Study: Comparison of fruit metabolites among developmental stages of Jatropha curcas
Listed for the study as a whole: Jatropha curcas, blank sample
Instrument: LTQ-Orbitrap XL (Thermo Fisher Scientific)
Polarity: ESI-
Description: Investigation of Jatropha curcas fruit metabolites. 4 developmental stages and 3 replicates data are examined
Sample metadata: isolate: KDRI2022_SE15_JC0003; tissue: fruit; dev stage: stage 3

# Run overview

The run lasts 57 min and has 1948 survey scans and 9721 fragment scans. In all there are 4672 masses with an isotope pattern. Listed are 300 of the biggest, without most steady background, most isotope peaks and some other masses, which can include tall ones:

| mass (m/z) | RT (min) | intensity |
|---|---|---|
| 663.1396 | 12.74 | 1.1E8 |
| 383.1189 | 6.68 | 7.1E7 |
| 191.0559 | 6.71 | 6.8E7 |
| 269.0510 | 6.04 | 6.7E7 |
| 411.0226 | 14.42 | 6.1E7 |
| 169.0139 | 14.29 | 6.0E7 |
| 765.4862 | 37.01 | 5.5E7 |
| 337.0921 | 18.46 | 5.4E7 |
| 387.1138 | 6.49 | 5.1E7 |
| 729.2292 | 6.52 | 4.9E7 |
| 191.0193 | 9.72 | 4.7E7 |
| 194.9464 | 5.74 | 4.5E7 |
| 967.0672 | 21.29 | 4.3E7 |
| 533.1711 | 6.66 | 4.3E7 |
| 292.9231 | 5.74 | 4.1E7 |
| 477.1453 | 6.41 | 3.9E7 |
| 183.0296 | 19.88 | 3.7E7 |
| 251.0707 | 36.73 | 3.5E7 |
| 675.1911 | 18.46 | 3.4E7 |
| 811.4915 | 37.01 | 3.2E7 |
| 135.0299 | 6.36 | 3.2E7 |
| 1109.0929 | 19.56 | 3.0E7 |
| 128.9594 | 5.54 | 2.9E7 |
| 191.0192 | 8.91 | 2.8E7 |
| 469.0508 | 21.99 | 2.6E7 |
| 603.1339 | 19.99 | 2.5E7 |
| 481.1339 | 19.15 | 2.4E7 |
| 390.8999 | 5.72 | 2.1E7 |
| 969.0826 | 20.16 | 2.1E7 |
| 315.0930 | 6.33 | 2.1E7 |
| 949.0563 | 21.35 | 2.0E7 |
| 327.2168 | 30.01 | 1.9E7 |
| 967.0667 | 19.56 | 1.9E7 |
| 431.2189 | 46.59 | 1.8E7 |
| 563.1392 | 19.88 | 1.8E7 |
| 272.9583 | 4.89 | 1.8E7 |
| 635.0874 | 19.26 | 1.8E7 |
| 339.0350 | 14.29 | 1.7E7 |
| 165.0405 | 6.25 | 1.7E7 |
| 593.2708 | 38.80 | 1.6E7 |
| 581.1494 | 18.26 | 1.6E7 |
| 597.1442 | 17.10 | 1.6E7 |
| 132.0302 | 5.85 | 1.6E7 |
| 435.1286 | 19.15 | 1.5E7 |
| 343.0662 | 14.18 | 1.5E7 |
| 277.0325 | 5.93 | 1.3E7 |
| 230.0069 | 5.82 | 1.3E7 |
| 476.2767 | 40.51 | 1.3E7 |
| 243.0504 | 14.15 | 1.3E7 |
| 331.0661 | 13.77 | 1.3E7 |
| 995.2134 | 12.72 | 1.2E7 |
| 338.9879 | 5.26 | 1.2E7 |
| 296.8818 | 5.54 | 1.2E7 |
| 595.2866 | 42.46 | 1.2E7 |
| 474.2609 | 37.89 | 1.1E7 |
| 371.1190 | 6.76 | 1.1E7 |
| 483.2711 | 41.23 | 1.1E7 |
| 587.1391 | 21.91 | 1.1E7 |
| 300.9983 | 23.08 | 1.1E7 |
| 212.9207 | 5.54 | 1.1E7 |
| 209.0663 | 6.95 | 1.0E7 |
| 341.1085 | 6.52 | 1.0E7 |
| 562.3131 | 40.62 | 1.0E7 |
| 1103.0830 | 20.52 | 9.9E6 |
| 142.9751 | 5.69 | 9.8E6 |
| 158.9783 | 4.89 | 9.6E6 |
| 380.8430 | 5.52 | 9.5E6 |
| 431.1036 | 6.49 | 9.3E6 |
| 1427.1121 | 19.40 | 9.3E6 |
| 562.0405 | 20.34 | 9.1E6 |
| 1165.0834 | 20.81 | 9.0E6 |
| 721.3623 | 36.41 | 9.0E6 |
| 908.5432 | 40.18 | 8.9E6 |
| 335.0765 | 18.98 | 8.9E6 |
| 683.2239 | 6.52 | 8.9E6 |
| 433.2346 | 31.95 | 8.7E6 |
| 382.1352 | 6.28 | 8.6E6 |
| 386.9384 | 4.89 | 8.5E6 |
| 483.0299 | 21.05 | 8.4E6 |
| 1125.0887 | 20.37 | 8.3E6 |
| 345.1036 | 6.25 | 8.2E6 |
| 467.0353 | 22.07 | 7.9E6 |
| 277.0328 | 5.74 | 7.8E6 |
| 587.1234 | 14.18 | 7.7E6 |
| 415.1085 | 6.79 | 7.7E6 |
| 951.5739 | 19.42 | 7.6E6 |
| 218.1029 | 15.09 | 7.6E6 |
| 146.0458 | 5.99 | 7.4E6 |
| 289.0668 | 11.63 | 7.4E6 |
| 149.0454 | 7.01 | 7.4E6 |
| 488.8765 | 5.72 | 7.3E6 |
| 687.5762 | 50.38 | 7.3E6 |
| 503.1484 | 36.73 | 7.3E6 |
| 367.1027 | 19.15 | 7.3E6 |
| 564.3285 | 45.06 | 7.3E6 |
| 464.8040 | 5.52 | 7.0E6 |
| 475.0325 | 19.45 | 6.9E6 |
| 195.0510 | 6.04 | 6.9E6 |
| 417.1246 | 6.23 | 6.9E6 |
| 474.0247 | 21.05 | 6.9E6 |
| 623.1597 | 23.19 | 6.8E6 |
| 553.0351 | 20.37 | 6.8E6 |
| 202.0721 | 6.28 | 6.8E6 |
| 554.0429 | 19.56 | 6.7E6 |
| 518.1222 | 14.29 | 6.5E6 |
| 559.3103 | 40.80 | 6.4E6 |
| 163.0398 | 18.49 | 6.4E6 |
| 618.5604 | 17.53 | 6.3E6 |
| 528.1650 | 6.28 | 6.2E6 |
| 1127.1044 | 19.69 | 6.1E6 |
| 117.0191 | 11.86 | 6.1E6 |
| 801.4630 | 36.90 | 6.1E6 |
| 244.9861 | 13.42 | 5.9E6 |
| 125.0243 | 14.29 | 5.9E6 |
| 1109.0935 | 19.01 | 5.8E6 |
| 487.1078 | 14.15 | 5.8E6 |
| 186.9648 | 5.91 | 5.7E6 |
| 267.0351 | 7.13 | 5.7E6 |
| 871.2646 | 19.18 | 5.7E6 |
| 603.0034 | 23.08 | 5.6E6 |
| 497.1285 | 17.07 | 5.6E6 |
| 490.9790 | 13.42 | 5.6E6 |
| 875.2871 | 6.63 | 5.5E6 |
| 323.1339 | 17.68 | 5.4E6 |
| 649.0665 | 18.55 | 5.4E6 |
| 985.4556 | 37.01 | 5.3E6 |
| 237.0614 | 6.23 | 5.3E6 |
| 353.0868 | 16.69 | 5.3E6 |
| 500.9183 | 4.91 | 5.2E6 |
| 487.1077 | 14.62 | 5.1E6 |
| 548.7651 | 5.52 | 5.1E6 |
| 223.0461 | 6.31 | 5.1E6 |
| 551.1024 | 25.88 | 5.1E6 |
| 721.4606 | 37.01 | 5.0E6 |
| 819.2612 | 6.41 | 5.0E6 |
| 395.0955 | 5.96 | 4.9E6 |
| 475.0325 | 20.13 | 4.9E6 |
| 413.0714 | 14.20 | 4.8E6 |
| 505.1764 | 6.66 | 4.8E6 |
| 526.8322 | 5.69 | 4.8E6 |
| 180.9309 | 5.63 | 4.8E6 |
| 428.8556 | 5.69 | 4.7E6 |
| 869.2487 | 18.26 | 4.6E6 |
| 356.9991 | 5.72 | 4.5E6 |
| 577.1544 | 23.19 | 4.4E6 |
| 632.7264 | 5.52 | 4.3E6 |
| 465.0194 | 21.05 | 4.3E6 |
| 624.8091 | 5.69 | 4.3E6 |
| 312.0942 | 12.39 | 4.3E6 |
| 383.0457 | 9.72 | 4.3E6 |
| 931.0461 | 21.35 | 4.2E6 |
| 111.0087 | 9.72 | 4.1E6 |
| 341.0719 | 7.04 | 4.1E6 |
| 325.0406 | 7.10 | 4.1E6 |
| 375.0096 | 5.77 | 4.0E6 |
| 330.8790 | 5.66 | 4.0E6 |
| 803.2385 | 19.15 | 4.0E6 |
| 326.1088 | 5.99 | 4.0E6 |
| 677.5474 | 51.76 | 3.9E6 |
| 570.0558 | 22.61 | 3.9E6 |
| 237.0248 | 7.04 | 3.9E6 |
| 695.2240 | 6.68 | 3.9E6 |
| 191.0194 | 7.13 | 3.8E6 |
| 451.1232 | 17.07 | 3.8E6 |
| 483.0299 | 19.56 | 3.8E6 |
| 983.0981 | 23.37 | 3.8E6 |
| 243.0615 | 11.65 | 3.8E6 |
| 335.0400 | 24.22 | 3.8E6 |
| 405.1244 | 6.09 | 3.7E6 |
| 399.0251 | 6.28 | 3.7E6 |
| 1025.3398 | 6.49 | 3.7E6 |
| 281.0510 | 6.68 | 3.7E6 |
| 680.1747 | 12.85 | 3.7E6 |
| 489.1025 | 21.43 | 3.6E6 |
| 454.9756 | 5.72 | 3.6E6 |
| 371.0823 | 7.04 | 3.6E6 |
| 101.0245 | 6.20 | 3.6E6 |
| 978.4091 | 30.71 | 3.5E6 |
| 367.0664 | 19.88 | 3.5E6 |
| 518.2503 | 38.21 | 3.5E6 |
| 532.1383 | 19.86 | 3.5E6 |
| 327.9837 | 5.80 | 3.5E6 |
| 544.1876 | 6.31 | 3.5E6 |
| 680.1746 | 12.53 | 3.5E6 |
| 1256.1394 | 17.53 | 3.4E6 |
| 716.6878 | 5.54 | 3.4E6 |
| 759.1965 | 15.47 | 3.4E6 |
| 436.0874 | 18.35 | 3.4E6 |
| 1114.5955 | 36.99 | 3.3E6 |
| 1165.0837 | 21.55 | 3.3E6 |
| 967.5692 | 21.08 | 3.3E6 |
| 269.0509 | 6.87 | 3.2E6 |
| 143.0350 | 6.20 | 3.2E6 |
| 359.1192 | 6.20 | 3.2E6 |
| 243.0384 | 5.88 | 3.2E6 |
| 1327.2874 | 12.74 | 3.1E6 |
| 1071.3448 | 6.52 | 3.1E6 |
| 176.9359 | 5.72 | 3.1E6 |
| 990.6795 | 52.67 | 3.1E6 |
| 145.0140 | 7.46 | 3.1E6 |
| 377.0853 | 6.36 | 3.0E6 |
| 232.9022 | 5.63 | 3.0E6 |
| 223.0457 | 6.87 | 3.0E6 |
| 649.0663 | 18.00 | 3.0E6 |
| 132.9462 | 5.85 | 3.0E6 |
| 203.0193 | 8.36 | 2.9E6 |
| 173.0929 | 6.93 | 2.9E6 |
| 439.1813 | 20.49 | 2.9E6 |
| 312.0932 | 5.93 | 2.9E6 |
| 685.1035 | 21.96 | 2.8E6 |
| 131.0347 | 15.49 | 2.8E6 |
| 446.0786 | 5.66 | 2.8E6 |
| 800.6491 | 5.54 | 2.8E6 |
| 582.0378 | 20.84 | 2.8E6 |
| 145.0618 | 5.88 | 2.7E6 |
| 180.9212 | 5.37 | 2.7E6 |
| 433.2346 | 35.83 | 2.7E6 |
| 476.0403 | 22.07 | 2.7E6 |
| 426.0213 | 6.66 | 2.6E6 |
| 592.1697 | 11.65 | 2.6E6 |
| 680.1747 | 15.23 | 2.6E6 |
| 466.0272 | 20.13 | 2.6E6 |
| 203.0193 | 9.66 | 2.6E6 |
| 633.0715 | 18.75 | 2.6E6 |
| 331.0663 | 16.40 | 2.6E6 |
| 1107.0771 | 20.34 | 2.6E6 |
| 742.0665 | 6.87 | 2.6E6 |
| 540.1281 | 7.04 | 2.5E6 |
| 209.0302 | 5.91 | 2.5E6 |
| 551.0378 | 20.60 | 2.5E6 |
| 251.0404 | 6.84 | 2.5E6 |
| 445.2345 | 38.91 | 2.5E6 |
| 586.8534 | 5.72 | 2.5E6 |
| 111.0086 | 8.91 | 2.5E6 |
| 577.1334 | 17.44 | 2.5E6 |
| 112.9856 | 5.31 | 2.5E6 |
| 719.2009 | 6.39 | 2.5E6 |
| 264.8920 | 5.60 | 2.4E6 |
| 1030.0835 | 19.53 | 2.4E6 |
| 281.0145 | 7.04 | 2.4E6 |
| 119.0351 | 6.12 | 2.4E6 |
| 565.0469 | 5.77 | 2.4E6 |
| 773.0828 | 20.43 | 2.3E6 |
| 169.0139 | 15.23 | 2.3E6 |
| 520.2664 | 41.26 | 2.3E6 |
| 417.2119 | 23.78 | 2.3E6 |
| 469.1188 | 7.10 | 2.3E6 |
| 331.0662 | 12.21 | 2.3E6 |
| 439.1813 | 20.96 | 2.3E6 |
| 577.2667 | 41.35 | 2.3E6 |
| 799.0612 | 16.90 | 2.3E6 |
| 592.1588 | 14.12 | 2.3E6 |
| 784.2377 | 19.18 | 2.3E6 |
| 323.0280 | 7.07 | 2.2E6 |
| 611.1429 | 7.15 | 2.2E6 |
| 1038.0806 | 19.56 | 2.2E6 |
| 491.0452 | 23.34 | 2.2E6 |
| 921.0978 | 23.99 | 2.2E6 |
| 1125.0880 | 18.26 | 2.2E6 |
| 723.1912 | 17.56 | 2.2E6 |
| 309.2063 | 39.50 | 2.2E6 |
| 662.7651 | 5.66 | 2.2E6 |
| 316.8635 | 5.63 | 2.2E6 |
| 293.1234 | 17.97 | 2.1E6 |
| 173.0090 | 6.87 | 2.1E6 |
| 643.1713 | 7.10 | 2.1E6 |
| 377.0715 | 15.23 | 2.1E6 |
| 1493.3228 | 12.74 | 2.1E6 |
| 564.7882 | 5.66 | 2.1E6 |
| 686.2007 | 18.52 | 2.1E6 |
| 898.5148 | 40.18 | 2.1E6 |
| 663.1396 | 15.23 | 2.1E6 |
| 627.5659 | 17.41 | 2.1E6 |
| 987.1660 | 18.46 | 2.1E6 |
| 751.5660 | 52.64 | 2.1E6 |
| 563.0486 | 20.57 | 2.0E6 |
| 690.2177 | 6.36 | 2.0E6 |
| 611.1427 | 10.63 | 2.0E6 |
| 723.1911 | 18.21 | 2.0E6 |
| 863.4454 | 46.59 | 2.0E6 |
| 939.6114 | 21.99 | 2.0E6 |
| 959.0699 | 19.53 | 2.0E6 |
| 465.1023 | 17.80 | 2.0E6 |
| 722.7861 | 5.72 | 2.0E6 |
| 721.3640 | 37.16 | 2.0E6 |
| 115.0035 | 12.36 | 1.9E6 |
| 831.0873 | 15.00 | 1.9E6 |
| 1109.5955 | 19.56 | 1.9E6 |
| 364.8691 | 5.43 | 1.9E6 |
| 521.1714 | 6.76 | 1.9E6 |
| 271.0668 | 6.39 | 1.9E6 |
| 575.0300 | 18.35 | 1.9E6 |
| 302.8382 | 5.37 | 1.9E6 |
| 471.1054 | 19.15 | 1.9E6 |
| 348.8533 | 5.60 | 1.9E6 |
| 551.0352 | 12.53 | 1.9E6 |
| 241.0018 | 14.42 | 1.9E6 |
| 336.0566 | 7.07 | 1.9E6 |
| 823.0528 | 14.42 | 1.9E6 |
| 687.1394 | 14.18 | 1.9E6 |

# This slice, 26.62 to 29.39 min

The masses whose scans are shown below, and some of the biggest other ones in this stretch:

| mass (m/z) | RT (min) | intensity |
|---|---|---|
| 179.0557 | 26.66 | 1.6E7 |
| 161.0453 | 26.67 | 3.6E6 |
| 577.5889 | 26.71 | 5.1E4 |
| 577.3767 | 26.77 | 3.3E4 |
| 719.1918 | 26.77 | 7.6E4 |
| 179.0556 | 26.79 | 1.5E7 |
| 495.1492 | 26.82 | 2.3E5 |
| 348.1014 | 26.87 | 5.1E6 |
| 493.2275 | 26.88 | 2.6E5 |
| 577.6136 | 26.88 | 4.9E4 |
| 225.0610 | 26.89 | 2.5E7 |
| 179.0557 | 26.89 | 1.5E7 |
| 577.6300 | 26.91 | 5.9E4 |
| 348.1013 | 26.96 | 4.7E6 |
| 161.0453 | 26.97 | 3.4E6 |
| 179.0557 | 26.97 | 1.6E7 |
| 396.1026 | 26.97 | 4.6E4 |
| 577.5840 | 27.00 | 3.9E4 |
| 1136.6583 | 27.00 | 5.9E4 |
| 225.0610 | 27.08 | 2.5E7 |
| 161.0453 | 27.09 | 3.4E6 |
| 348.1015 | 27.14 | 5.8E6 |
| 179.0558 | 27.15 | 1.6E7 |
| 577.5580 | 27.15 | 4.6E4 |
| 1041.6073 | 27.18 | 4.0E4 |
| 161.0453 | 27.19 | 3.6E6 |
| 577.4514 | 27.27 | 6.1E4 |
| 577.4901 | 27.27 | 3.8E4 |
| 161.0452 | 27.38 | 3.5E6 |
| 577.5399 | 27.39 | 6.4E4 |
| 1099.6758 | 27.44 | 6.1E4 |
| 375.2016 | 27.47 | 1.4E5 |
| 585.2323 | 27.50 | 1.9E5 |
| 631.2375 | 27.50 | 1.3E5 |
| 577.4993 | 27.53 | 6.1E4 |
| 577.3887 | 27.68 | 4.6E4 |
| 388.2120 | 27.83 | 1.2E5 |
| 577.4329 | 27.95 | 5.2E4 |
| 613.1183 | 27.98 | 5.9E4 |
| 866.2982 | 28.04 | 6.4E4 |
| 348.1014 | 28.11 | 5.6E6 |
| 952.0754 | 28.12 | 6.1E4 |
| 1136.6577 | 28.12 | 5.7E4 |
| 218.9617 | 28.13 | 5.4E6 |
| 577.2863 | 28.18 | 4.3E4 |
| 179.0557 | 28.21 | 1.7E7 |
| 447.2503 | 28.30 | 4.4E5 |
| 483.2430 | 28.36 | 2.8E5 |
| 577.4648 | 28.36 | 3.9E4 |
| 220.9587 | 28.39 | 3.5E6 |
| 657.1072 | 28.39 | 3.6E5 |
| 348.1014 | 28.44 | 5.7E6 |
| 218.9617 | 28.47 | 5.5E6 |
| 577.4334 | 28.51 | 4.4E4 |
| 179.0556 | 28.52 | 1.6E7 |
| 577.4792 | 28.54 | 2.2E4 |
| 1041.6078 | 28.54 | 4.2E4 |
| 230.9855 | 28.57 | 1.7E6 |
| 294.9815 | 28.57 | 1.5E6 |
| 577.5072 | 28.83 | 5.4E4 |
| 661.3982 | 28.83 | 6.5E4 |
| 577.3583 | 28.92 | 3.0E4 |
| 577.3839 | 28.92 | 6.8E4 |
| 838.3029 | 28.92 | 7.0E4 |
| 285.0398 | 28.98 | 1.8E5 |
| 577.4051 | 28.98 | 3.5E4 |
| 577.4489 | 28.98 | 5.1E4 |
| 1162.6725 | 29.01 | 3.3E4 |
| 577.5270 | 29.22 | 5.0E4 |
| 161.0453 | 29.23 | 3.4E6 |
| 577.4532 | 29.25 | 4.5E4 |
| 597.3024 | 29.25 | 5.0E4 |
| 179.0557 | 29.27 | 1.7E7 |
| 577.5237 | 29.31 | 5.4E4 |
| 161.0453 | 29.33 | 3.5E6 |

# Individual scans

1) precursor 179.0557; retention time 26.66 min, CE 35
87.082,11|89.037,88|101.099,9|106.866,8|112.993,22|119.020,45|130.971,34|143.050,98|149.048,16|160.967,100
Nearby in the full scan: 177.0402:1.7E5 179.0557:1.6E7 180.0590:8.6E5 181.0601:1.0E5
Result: Tentative composition C6H11O6-. Another ion of the same compound would help confirm this. Much of the strong signal is not assigned to this ion.

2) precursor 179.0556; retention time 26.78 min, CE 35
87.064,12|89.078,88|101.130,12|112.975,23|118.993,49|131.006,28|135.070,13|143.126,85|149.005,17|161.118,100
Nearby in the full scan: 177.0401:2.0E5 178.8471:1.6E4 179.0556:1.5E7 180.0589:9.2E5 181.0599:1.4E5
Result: Tentative composition C6H11O6-. Another ion of the same compound would help confirm this. Much of the strong signal is not assigned to this ion.

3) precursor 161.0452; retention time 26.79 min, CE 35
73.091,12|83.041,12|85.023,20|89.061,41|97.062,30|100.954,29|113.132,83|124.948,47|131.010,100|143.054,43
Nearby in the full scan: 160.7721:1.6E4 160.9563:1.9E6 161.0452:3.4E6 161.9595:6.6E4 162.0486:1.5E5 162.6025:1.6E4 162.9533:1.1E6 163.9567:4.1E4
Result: Tentative composition C6H9O5-. Much of the strong signal is not assigned to this ion.

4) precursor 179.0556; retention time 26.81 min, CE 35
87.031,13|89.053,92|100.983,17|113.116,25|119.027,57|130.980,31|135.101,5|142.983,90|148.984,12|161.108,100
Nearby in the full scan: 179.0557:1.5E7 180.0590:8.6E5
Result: Tentative composition C6H11O6-. A better scan would help confirm this. Much of the strong signal is not assigned to this ion.

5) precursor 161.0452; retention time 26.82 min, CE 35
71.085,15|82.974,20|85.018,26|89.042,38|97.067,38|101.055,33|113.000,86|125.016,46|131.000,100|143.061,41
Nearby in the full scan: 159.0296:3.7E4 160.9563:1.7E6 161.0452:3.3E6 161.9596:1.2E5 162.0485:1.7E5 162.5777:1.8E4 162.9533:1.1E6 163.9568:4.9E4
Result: Tentative composition C6H9O5-. Another ion of the same compound would help confirm this. Much of the strong signal is not assigned to this ion.

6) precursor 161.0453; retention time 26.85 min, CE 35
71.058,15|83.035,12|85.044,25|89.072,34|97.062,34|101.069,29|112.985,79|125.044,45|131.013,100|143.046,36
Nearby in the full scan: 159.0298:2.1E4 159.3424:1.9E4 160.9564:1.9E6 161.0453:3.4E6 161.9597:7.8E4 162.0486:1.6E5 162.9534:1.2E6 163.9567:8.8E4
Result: Tentative composition C6H9O5-. Another ion of the same compound would help confirm this. Much of the strong signal is not assigned to this ion.

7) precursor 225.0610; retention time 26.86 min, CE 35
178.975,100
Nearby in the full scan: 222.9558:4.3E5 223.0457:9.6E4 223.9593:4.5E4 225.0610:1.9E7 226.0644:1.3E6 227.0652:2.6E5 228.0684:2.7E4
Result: Tentative composition C7H13O8-. A better scan would help confirm this. Much of the strong signal is not assigned to this ion.

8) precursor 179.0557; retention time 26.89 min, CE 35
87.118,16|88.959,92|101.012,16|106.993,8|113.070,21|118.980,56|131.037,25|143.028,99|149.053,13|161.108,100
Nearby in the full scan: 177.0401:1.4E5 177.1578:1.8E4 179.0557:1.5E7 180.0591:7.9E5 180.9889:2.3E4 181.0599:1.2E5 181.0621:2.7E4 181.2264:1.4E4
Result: Tentative composition C6H11O6-. A better scan would help confirm this. Much of the strong signal is not assigned to this ion.

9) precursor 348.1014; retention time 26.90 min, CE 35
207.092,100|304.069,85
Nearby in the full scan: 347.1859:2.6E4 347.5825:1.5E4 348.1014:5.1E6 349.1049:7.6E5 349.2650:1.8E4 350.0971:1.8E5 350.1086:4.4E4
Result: Tentatively Ampicillin, CC1(C)SC2C(NC(=O)C(N)c3ccccc3)C(=O)N2C1C(=O)O or a related isomer (C16H19N3O4S, [M-H]-). A better scan would help confirm this.
Assigned peaks: m/z 207.092 C14H11N2-

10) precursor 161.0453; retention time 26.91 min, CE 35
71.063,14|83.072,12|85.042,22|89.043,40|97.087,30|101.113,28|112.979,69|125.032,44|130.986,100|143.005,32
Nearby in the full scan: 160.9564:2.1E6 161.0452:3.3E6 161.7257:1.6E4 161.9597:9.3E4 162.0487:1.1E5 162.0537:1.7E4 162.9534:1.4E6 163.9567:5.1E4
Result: Tentative composition C6H9O5-. Another ion of the same compound would help confirm this. Much of the strong signal is not assigned to this ion.

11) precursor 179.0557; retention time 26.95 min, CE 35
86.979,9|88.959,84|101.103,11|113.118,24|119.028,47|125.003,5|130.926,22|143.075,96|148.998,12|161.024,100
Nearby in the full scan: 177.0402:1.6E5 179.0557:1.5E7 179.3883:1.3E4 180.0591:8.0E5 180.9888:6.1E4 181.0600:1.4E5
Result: Tentative composition C6H11O6-. A better scan would help confirm this. Much of the strong signal is not assigned to this ion.

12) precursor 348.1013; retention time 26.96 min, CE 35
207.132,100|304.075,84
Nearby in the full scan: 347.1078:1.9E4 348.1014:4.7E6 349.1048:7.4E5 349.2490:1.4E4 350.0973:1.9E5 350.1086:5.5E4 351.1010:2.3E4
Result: Tentative composition C16H18N3O4S-. A better scan would help confirm this. Much of the strong signal is not assigned to this ion.

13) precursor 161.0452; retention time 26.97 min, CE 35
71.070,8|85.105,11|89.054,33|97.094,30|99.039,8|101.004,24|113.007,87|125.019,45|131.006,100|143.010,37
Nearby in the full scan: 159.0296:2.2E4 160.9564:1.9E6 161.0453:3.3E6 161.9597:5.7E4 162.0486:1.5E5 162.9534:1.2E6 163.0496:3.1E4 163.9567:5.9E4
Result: Tentative composition C6H9O5-. Another ion of the same compound would help confirm this. Much of the strong signal is not assigned to this ion.

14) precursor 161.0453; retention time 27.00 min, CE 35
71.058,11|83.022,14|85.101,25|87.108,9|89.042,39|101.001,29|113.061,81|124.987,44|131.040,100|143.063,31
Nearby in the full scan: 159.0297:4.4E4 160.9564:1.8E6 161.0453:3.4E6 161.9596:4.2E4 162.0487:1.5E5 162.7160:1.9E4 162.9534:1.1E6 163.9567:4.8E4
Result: Tentative composition C6H9O5-. A better scan would help confirm this. Much of the strong signal is not assigned to this ion.

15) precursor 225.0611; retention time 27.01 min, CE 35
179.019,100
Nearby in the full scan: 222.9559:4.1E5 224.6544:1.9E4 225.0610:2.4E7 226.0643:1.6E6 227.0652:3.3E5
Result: Tentative composition C7H13O8-. Another ion of the same compound would help confirm this.
Assigned peaks: m/z 179.019 C5H7O7- (C2H6O lost)

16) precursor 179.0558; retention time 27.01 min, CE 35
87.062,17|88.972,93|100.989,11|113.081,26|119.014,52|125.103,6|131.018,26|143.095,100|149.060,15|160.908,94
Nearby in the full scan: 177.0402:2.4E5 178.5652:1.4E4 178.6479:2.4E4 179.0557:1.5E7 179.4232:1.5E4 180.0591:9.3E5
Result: Tentative composition C6H11O6-. A better scan would help confirm this. Much of the strong signal is not assigned to this ion.

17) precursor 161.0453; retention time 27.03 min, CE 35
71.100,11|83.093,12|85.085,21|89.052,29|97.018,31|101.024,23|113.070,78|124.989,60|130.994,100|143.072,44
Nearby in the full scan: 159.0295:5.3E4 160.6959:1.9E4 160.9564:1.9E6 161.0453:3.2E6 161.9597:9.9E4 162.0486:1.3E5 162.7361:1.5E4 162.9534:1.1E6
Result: Tentative composition C6H9O5-. A better scan would help confirm this. Much of the strong signal is not assigned to this ion.

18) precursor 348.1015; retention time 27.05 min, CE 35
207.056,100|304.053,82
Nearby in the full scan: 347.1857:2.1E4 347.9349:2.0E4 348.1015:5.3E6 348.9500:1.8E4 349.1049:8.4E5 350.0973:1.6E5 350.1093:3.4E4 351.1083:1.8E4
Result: Tentatively Ampicillin, CC1(C)SC2C(NC(=O)C(N)c3ccccc3)C(=O)N2C1C(=O)O or a related isomer (C16H19N3O4S, [M-H]-). A better scan would help confirm this.
Assigned peaks: m/z 207.056 C13H7N2O-

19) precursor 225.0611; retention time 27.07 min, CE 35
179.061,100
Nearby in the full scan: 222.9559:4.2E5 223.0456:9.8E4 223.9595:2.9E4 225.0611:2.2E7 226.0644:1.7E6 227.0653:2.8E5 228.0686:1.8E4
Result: Tentative composition C7H13O8-. Another ion of the same compound would help confirm this. Much of the strong signal is not assigned to this ion.

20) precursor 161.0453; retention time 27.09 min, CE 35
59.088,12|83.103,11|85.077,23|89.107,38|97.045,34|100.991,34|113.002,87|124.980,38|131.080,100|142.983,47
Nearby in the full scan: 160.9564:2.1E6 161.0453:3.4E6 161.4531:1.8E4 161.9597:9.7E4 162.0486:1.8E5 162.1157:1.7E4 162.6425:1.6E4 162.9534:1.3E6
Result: Tentative composition C6H9O5-. A better scan would help confirm this. Much of the strong signal is not assigned to this ion.

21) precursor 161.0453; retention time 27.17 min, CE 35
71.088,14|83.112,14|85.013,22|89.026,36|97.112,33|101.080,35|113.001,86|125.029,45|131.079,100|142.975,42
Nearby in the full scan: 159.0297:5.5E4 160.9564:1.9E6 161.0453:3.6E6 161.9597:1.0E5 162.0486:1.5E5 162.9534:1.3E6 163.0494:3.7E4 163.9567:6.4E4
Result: Tentative composition C6H9O5-. A better scan would help confirm this. Much of the strong signal is not assigned to this ion.

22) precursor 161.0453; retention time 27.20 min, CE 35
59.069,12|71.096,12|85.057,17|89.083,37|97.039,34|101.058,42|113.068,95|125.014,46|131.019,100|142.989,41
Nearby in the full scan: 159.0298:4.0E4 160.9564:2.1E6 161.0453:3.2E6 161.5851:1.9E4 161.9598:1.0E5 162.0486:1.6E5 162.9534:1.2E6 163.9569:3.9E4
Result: Tentative composition C6H9O5-. A better scan would help confirm this. Much of the strong signal is not assigned to this ion.

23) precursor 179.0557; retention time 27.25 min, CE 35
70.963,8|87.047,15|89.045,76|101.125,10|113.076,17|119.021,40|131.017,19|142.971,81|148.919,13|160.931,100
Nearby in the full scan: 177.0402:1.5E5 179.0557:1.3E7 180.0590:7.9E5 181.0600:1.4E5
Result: Tentative composition C6H11O6-. A better scan would help confirm this. Much of the strong signal is not assigned to this ion.

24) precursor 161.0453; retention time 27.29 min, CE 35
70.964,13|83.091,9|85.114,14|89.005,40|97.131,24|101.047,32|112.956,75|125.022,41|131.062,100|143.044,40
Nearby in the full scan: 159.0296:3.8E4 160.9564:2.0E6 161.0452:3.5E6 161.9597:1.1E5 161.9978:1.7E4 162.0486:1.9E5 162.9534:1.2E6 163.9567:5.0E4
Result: Tentative composition C6H9O5-. A better scan would help confirm this. Much of the strong signal is not assigned to this ion.

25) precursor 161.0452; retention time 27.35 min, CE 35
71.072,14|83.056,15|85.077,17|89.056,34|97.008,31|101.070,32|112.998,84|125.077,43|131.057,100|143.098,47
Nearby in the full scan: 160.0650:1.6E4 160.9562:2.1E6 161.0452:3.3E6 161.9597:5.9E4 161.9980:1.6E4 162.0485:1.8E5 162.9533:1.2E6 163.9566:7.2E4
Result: Tentative composition C6H9O5-. A better scan would help confirm this. Much of the strong signal is not assigned to this ion.

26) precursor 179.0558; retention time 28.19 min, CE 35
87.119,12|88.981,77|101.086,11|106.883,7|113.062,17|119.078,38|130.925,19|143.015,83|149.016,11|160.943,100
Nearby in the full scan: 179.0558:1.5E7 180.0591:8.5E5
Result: Tentative composition C6H11O6-. Another ion of the same compound would help confirm this. Much of the strong signal is not assigned to this ion.

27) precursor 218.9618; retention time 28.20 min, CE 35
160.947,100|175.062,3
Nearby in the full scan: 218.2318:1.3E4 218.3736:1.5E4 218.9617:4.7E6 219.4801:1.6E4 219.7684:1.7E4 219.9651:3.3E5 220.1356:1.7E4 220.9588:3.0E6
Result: Tentative composition C8H5Cl2O3-. A better scan would help confirm this. Much of the strong signal is not assigned to this ion.

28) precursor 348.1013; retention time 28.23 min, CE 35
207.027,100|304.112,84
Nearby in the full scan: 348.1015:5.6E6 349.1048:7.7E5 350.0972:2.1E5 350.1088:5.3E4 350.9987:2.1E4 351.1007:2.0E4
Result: Tentative composition C16H18N3O4S-.
Chance of each structure for C16H19N3O4S [M-H]-: 6% 2-[4-(quinolin-3-ylsulfonylamino)piperidin-1-yl]acetic acid, O=C(O)CN1CCC(NS(=O)(=O)c2cnc3ccccc3c2)CC1; 5% NC(C(=O)O)C1CCN(S(=O)(=O)c2cccc3cnccc23)CC1 (in silico); 89% something else
Assigned peaks: m/z 304.112 C15H18N3O2S- (CO2 lost)

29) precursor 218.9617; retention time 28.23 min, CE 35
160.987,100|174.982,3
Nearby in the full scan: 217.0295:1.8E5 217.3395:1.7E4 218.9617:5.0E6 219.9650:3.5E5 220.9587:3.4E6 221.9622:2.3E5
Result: Tentative composition C8H5Cl2O3-. A better scan would help confirm this. Much of the strong signal is not assigned to this ion.

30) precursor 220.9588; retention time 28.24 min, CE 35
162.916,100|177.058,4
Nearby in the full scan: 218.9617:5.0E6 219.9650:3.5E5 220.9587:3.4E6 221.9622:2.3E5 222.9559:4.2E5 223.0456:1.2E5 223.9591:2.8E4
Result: Tentative composition C8H5Cl2O3-. The selected precursor is its M+2 isotope peak.

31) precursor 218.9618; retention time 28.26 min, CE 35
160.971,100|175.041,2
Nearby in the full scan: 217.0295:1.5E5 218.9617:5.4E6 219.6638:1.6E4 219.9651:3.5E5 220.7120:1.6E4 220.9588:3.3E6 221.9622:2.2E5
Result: Tentative composition C8H5Cl2O3-. Much of the strong signal is not assigned to this ion.

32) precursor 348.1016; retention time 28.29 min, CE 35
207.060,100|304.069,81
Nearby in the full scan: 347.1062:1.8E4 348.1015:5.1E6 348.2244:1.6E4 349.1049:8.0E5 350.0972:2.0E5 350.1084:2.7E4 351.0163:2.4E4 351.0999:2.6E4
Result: Tentatively Ampicillin, CC1(C)SC2C(NC(=O)C(N)c3ccccc3)C(=O)N2C1C(=O)O or a related isomer (C16H19N3O4S, [M-H]-). A better scan would help confirm this.
Assigned peaks: m/z 207.060 C10H11N2OS-

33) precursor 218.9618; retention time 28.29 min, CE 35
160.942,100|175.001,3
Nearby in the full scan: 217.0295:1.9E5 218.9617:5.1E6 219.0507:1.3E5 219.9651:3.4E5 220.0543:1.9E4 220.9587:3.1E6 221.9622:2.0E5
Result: Composition C8H5Cl2O3-; not identified further. A better scan would help confirm this. Much of the strong signal is not assigned to this ion.

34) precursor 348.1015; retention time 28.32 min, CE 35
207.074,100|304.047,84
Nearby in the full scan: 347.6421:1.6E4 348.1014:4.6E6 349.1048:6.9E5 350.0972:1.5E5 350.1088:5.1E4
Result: Tentative composition C16H18N3O4S-. A better scan would help confirm this. Much of the strong signal is not assigned to this ion.

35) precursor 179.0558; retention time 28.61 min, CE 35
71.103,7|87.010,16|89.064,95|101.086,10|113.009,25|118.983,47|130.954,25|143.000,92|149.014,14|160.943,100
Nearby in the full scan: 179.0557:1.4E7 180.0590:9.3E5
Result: Tentative composition C6H11O6-. Another ion of the same compound would help confirm this. Much of the strong signal is not assigned to this ion.

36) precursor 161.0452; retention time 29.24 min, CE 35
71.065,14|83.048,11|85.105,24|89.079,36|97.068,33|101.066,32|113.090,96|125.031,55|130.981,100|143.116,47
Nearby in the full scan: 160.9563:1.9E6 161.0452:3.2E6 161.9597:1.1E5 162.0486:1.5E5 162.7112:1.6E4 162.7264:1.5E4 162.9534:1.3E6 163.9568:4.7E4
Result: Tentative composition C6H9O5-. A better scan would help confirm this. Much of the strong signal is not assigned to this ion.

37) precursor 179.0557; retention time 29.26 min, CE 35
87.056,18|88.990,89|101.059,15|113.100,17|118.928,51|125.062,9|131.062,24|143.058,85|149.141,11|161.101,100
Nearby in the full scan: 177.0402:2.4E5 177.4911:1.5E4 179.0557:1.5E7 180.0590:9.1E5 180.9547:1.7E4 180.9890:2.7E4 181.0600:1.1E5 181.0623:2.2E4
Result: Tentative composition C6H11O6-. Another ion of the same compound would help confirm this. Much of the strong signal is not assigned to this ion.

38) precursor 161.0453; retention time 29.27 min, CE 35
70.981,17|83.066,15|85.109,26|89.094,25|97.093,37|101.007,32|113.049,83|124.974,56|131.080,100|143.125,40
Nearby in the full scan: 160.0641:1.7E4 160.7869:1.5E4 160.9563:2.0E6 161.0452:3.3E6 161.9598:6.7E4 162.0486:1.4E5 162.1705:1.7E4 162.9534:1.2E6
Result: Tentative composition C6H9O5-. A better scan would help confirm this. Much of the strong signal is not assigned to this ion.

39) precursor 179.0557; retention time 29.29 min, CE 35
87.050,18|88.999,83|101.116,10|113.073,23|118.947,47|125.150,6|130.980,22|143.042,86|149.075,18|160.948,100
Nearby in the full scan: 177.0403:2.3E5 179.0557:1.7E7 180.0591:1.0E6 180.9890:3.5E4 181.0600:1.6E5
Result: Tentative composition C6H11O6-. Another ion of the same compound would help confirm this. Much of the strong signal is not assigned to this ion.

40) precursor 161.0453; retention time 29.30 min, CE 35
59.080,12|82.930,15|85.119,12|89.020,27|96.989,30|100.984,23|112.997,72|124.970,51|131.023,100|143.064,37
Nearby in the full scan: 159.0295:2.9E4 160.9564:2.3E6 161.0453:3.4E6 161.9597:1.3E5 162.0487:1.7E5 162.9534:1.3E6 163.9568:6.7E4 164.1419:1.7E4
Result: Tentative composition C6H9O5-. A better scan would help confirm this. Much of the strong signal is not assigned to this ion.

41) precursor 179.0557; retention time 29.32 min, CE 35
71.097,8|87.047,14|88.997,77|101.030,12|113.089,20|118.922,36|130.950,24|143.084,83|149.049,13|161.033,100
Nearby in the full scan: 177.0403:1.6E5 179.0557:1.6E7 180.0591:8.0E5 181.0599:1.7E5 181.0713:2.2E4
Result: Tentative composition C6H11O6-. Another ion of the same compound would help confirm this. Much of the strong signal is not assigned to this ion.

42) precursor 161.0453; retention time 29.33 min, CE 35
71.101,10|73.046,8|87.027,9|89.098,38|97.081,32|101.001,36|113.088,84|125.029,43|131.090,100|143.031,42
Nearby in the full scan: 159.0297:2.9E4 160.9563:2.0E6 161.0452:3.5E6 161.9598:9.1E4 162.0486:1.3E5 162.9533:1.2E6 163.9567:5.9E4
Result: Tentative composition C6H9O5-. A better scan would help confirm this. Much of the strong signal is not assigned to this ion.

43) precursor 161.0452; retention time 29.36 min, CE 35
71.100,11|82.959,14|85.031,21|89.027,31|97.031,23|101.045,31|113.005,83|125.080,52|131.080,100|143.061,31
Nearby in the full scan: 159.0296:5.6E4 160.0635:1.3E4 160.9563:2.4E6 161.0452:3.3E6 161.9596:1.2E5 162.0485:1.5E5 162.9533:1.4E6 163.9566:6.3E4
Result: Tentative composition C6H9O5-. A better scan would help confirm this. Much of the strong signal is not assigned to this ion.

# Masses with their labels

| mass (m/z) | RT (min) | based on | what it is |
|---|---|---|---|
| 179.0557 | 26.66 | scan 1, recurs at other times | tentatively C6H11O6- (the spectrum may be mixed) (perhaps background, or a peak's tail) |
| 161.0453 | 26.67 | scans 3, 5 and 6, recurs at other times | tentatively C6H9O5- (the spectrum may be mixed) (perhaps background, or a peak's tail) |
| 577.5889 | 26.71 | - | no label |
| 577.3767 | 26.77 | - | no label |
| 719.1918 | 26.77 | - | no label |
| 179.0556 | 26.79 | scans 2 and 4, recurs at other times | tentatively C6H11O6- (the spectrum may be mixed) (perhaps background, or a peak's tail) |
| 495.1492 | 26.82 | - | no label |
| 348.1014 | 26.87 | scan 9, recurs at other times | tentatively Ampicillin or an isomer, C16H19N3O4S [M-H]- (perhaps background, or a peak's tail) |
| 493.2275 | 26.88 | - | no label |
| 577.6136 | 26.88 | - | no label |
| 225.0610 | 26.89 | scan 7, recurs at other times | tentatively C7H13O8- (the spectrum may be mixed) (perhaps background, or a peak's tail) |
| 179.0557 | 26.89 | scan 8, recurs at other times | tentatively C6H11O6- (the spectrum may be mixed) (perhaps background, or a peak's tail) |
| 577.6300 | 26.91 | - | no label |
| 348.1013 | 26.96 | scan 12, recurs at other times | tentatively C16H18N3O4S- (the spectrum may be mixed) (perhaps background, or a peak's tail) |
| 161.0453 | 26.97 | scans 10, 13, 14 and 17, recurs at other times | tentatively C6H9O5- (the spectrum may be mixed) (perhaps background, or a peak's tail) |
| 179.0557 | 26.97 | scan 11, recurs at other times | tentatively C6H11O6- (the spectrum may be mixed) (perhaps background, or a peak's tail) |
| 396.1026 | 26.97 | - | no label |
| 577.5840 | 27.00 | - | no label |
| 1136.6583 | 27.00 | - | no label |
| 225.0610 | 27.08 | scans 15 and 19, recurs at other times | tentatively C7H13O8- (perhaps background, or a peak's tail) |
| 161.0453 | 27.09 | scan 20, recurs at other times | tentatively C6H9O5- (the spectrum may be mixed) (perhaps background, or a peak's tail) |
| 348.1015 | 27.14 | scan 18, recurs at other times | tentatively Ampicillin or an isomer, C16H19N3O4S [M-H]- (perhaps background, or a peak's tail) |
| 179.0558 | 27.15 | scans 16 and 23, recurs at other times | tentatively C6H11O6- (the spectrum may be mixed) (perhaps background, or a peak's tail) |
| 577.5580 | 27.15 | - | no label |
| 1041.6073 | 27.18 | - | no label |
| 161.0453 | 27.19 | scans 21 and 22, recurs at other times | tentatively C6H9O5- (the spectrum may be mixed) (perhaps background, or a peak's tail) |
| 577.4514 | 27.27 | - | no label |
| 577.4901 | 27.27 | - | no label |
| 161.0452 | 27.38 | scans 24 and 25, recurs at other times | tentatively C6H9O5- (the spectrum may be mixed) (perhaps background, or a peak's tail) |
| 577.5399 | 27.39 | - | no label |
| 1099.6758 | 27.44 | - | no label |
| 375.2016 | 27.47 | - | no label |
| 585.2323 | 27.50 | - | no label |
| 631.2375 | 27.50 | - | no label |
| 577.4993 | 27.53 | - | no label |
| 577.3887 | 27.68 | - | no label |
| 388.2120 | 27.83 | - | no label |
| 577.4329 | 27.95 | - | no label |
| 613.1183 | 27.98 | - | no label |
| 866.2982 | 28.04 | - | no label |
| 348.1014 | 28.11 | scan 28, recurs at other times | tentatively C16H18N3O4S- (perhaps background, or a peak's tail) |
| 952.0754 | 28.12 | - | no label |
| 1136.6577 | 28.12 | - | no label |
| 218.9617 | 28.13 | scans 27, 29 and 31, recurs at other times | tentatively C8H5Cl2O3- (the spectrum may be mixed) (perhaps background, or a peak's tail) |
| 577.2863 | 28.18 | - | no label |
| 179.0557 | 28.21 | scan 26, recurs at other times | tentatively C6H11O6- (the spectrum may be mixed) (perhaps background, or a peak's tail) |
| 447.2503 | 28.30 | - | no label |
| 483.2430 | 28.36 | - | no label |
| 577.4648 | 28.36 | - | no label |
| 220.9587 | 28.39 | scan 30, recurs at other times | perhaps an isotope peak of C8H5Cl2O3- (perhaps background, or a peak's tail) |
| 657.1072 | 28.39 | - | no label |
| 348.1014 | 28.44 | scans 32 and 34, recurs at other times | tentatively Ampicillin or an isomer, C16H19N3O4S [M-H]- (perhaps background, or a peak's tail) |
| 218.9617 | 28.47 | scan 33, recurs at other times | probably C8H5Cl2O3- (the spectrum may be mixed) (perhaps background, or a peak's tail) |
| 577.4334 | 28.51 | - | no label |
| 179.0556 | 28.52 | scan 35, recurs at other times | tentatively C6H11O6- (the spectrum may be mixed) (perhaps background, or a peak's tail) |
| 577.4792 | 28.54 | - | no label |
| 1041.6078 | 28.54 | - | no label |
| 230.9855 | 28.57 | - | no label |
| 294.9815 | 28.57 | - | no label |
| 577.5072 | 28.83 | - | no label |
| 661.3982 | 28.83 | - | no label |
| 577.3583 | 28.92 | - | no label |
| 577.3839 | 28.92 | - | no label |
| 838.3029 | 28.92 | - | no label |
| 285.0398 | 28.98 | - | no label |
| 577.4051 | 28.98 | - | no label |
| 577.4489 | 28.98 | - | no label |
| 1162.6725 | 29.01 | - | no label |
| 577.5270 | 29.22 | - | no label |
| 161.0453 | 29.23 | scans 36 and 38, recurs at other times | tentatively C6H9O5- (the spectrum may be mixed) (perhaps background, or a peak's tail) |
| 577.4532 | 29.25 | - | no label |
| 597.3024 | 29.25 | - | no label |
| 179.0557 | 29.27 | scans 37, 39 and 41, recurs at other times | tentatively C6H11O6- (the spectrum may be mixed) (perhaps background, or a peak's tail) |
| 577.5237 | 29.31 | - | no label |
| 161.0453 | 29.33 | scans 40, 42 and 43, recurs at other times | tentatively C6H9O5- (the spectrum may be mixed) (perhaps background, or a peak's tail) |